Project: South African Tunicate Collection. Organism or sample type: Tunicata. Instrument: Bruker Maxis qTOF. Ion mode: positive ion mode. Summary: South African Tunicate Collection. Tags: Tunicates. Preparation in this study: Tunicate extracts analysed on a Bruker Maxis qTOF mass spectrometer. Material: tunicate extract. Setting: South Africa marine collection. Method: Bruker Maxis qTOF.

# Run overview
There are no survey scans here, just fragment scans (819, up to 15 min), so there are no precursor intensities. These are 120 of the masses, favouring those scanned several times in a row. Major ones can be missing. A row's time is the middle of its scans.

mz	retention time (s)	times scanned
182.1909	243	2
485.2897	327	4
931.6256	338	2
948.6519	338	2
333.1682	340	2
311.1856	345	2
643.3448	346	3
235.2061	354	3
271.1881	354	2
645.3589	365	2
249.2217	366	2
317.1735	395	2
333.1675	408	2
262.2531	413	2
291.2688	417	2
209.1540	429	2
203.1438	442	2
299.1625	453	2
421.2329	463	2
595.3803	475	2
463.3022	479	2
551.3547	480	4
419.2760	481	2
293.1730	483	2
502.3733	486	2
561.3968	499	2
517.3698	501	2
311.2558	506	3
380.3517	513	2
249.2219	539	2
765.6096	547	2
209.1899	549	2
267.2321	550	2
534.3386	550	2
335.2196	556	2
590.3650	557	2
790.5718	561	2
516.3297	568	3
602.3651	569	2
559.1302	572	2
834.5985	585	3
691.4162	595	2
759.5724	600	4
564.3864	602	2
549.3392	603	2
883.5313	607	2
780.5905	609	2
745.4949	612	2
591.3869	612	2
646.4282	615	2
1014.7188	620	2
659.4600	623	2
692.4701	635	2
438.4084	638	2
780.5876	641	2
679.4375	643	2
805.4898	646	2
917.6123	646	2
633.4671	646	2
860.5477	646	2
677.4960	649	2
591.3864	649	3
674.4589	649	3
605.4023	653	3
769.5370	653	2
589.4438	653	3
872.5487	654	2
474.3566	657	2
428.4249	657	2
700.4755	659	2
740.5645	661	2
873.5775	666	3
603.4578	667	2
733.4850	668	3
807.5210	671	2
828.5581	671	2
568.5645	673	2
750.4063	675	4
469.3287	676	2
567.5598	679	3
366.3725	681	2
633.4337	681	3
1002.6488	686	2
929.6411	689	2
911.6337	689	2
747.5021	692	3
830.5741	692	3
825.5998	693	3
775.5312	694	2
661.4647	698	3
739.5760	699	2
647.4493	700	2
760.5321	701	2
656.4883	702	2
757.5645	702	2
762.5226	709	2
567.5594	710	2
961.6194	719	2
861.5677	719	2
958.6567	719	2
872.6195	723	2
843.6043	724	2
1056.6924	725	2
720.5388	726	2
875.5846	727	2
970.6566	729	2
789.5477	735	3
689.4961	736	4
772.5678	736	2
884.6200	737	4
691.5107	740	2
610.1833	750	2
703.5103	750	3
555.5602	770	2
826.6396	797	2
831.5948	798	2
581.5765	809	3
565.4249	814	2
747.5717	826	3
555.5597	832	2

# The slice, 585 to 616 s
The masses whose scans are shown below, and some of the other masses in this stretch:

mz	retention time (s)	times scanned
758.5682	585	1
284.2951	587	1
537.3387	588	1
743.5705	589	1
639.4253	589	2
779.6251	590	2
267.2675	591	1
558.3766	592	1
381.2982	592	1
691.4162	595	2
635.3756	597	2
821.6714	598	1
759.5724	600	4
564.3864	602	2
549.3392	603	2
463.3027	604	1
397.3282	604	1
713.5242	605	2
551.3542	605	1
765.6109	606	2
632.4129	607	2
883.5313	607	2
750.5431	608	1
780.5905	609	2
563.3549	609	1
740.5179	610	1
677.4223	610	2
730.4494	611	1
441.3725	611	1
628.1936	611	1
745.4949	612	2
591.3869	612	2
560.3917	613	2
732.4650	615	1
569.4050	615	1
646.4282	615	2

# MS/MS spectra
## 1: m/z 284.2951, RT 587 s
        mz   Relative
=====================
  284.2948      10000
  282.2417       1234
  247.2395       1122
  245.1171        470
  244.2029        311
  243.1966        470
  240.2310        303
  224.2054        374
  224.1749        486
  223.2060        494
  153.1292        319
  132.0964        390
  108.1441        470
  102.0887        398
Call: Likely formula C18H37NO ([M+H]+, ion C18H38NO+).

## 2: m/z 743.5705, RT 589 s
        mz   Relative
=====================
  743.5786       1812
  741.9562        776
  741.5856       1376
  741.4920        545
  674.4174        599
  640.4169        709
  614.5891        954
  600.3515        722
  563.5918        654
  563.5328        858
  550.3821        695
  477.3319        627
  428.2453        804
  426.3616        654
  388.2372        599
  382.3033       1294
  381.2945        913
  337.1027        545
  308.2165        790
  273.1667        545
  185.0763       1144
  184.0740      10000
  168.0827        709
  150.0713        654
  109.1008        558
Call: Tentative composition C41H80N2O7P+.
Peaks:
- 109.1008 = C8H13+
- 184.0740 = C5H15NO4P+
- 426.3616 = C25H48NO4+
- 477.3319 = C25H50O6P+
- 563.5918 = C37H75N2O+
- 743.5786 = precursor

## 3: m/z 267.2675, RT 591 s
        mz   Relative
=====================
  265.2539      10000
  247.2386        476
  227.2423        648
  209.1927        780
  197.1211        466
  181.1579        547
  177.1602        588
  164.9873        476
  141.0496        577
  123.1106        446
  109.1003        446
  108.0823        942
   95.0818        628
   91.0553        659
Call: Tentative composition C18H35O+.

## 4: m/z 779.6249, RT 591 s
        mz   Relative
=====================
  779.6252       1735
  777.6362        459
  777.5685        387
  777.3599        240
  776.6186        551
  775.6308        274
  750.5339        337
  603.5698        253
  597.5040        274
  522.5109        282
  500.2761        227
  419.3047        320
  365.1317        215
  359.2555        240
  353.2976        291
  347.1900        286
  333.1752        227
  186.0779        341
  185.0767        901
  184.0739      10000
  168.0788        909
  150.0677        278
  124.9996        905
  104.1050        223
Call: Tentative composition C42H88N2O8P+. This scan alone may not settle the call.
Peaks:
- 168.0788 = C5H15NO3P+
- 184.0739 = C5H15NO4P+
- 779.6252 = precursor

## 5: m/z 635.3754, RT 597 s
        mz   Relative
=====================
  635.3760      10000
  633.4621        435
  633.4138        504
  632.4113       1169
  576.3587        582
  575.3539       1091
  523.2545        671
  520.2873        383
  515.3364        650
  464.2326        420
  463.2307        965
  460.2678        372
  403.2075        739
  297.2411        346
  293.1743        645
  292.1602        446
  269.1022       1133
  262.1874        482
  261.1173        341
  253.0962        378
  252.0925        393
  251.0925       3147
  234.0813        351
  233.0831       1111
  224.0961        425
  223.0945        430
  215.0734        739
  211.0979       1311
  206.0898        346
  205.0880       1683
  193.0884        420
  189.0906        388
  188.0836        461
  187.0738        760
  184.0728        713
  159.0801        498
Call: Losses from the precursor: C2H4O2 to 575.3539. No formula scored well. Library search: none.

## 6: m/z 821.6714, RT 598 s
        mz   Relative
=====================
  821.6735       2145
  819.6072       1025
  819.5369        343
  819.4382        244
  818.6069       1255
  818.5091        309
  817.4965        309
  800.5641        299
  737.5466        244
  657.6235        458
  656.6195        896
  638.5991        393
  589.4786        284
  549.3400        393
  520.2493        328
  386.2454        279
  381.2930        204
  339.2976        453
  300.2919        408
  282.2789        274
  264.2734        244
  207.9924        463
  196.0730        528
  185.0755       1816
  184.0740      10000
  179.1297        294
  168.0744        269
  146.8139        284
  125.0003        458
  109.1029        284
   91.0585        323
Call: Likely formula C45H90NO8P ([M+NH4]+, ion C45H94N2O8P+).
Peaks:
- 125.0003 = C2H6O4P+
- 184.0740 = C5H15NO4P+
- 196.0730 = C6H15NO4P+
- 300.2919 = C18H38NO2+
- 656.6195 = C40H82NO5+
- 821.6735 = precursor

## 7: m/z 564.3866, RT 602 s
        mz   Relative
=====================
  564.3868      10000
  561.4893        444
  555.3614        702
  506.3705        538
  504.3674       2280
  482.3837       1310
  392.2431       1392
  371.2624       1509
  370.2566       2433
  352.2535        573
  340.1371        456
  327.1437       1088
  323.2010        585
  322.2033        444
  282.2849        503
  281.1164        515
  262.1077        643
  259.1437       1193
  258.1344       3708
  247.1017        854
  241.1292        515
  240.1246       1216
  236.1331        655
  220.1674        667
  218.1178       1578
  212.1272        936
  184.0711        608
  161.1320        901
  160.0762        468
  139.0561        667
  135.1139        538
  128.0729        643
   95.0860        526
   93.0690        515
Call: Losses from the precursor: C2H4O2 to 504.3674. By mass alone: 95.0860 C7H11+. No formula scored well. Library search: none.

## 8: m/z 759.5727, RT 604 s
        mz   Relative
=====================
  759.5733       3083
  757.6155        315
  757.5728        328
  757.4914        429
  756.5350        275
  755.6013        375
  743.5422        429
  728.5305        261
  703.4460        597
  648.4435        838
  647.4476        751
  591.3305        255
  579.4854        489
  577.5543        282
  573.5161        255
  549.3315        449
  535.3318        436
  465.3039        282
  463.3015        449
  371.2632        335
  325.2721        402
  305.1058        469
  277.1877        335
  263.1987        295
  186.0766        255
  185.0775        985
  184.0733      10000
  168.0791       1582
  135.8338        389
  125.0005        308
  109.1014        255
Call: Likely the lipid PC 34:2 (C42H80NO8P, [M+H]+). The selected precursor is its M+1 isotope peak.

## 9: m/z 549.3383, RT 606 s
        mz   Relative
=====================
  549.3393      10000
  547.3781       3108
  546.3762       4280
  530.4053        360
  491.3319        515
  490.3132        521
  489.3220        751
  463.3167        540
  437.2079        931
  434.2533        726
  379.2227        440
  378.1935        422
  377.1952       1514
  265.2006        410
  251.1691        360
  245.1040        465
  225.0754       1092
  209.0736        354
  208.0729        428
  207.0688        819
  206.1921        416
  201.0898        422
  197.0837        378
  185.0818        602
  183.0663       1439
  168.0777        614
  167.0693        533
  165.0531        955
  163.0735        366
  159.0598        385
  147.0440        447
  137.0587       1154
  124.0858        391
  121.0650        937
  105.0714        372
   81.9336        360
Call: By mass alone: 105.0714 C8H9+. No formula scored well. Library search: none.

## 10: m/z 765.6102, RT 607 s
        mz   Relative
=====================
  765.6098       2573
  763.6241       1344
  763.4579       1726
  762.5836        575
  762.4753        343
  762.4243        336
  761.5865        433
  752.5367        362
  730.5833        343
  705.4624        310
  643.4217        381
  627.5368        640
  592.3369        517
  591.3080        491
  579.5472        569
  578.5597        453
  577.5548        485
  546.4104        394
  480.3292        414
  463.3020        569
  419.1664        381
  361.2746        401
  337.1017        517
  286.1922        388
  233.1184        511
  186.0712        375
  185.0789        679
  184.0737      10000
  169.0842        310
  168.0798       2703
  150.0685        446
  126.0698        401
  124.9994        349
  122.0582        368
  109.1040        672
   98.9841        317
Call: Likely the lipid PC 33:0 (C41H82NO8P, [M+NH4]+).
Peaks:
- 184.0737 = C5H15NO4P+
- 233.1184 = C14H17O3+
- 577.5548 = C38H73O3+
- 579.5472 = C36H71N2O3+
- 765.6098 = precursor

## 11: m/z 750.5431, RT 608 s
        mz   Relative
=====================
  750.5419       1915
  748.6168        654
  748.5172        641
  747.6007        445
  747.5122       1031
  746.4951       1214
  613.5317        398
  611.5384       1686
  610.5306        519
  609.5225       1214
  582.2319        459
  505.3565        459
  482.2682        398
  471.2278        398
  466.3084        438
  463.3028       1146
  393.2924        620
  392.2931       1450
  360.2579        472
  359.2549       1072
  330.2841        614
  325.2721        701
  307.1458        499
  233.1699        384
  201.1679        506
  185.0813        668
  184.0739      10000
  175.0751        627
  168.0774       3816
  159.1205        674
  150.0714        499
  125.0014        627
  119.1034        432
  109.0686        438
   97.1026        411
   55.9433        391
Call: Tentative composition C43H77NO7P+.
Peaks:
- 97.1026 = C7H13+
- 125.0014 = C2H6O4P+
- 168.0774 = C5H15NO3P+
- 175.0751 = C11H11O2+
- 184.0739 = C5H15NO4P+
- 185.0813 = C9H13O4+
- 307.1458 = C17H24O3P+
- 325.2721 = C20H37O3+
- 466.3084 = C26H45NO4P+
- 610.5306 = C37H73NO3P+
- 611.5384 = C41H71O3+
- 750.5419 = precursor

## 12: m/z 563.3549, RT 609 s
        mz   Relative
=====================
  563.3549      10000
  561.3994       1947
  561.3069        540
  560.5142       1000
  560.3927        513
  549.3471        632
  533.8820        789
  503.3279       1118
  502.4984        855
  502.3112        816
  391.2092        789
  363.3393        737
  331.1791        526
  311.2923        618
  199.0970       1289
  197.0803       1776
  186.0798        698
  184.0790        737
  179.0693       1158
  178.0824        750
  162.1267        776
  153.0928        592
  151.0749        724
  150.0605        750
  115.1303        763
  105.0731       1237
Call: Tentative composition C30H52NaO8+. This scan alone may not settle the call.

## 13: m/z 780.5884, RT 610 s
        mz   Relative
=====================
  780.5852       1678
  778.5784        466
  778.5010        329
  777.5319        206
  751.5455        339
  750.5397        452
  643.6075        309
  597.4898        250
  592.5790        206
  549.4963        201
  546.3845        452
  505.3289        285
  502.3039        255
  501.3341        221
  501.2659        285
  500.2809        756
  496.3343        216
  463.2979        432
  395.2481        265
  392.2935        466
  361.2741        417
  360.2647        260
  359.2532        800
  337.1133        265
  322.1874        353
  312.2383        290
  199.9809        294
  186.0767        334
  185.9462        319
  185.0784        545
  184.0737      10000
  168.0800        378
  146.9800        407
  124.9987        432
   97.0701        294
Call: Likely formula C45H82NO7P ([M+H]+, ion C45H83NO7P+).
Peaks:
- 184.0737 = C5H15NO4P+
- 361.2741 = C23H37O3+
- 463.2979 = C27H44O4P+
- 500.2809 = C25H43NO7P+
- 750.5397 = C43H77NO7P+ (C2H6 lost)
- 780.5852 = precursor

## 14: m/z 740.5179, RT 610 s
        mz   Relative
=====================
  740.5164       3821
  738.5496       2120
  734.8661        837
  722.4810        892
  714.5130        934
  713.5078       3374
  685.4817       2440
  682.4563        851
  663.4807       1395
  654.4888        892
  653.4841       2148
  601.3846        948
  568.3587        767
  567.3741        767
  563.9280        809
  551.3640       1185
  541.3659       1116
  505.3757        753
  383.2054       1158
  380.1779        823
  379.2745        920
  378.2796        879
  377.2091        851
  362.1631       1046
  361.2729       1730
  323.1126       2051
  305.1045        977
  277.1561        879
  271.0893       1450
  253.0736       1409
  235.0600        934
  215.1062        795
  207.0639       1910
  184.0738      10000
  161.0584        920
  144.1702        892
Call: Tentative composition C41H75NO8P+.
Peaks:
- 184.0738 = C5H15NO4P+
- 207.0639 = C11H11O4+
- 277.1561 = C13H26O4P+
- 361.2729 = C23H37O3+
- 541.3659 = C30H54O6P+
- 601.3846 = C32H58O8P+
- 685.4817 = C38H70O8P+ (C3H5N lost)
- 713.5078 = C40H74O8P+ (HCN lost)
- 740.5164 = precursor

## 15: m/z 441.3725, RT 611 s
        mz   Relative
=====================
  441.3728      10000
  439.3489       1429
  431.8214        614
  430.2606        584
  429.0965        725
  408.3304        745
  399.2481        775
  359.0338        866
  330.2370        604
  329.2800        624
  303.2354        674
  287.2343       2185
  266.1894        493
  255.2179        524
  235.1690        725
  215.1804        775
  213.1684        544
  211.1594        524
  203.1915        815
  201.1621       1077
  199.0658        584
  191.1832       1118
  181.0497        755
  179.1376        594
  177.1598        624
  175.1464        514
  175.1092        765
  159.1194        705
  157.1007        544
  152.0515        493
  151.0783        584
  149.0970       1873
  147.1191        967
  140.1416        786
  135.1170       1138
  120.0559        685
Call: Tentative composition C30H49O2+.

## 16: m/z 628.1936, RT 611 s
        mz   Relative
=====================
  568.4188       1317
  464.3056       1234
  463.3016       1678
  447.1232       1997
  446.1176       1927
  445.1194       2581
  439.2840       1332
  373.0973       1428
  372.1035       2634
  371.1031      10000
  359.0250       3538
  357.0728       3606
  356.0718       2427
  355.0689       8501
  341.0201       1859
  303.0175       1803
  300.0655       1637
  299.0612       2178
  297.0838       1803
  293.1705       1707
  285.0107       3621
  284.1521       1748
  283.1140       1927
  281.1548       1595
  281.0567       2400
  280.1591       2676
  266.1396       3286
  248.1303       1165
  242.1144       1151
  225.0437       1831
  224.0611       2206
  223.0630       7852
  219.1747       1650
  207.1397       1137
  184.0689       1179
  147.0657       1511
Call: Reads as siloxane background ion. This scan alone may not settle the call.

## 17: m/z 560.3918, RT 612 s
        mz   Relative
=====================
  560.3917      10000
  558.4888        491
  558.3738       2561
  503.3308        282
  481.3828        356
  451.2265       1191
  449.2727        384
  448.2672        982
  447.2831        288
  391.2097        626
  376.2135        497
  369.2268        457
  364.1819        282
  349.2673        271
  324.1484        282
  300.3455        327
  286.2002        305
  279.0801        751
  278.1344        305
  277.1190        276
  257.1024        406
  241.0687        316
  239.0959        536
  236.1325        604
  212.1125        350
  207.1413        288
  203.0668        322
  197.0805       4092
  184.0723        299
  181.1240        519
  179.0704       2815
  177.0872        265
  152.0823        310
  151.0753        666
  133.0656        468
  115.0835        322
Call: Tentative composition C31H55NNaO6+.
Peaks:
- 133.0656 = C9H9O+
- 151.0753 = C9H11O2+
- 179.0704 = C10H11O3+
- 181.1240 = C11H17O2+
- 203.0668 = C10H12NaO3+
- 212.1125 = C7H18NO6+
- 241.0687 = C9H14NaO6+
- 257.1024 = C12H17O6+
- 391.2097 = C20H32NaO6+
- 448.2672 = C23H39NNaO6+
- 560.3917 = precursor

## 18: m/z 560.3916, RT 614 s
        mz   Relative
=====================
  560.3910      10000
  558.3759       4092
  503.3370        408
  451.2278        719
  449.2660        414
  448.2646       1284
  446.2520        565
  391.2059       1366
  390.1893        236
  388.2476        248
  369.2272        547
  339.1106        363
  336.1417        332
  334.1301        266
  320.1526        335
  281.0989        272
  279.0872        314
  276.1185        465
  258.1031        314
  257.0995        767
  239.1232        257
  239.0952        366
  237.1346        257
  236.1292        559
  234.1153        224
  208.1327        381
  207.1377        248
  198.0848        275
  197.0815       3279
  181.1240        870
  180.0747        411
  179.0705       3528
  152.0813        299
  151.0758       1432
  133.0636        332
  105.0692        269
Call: Tentative composition C31H55NNaO6+.
Peaks:
- 105.0692 = C8H9+
- 133.0636 = C7H10NaO+
- 151.0758 = C9H11O2+
- 179.0705 = C10H11O3+
- 181.1240 = C11H17O2+
- 197.0815 = C10H13O4+
- 207.1377 = C13H19O2+
- 236.1292 = C13H18NO3+
- 257.0995 = C10H18NaO6+
- 336.1417 = C15H23NNaO6+
- 388.2476 = C21H35NNaO4+
- 390.1893 = C19H29NNaO6+
- 446.2520 = C23H37NNaO6+
- 448.2646 = C23H39NNaO6+
- 503.3370 = C28H48NaO6+ (C3H7N lost)
- 560.3910 = precursor

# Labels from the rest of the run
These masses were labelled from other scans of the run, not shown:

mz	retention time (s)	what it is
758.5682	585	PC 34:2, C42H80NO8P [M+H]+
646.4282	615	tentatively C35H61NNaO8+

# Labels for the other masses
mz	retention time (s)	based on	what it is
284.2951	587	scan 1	probably C18H37NO [M+H]+
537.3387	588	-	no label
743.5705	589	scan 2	tentatively C41H80N2O7P+
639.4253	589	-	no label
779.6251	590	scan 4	tentatively C42H88N2O8P+
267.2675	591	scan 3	tentatively C18H35O+
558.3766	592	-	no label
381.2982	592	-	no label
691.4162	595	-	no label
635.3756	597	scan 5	no label
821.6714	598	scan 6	probably C45H90NO8P [M+NH4]+
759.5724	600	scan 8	perhaps an isotope peak of C42H81NO8P+
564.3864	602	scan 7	no label
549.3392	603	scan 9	no label
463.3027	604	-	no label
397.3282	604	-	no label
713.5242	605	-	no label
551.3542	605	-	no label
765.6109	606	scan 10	likely PC 33:0, C41H82NO8P [M+NH4]+
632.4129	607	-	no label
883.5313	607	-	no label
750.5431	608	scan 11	tentatively C43H77NO7P+
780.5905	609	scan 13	probably C45H82NO7P [M+H]+
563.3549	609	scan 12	tentatively C30H52NaO8+
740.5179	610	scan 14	tentatively C41H75NO8P+
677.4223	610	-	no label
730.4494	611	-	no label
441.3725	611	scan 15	tentatively C30H49O2+
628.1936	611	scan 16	probably a siloxane background ion
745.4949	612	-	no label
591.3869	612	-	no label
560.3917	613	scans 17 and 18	tentatively C31H55NNaO6+
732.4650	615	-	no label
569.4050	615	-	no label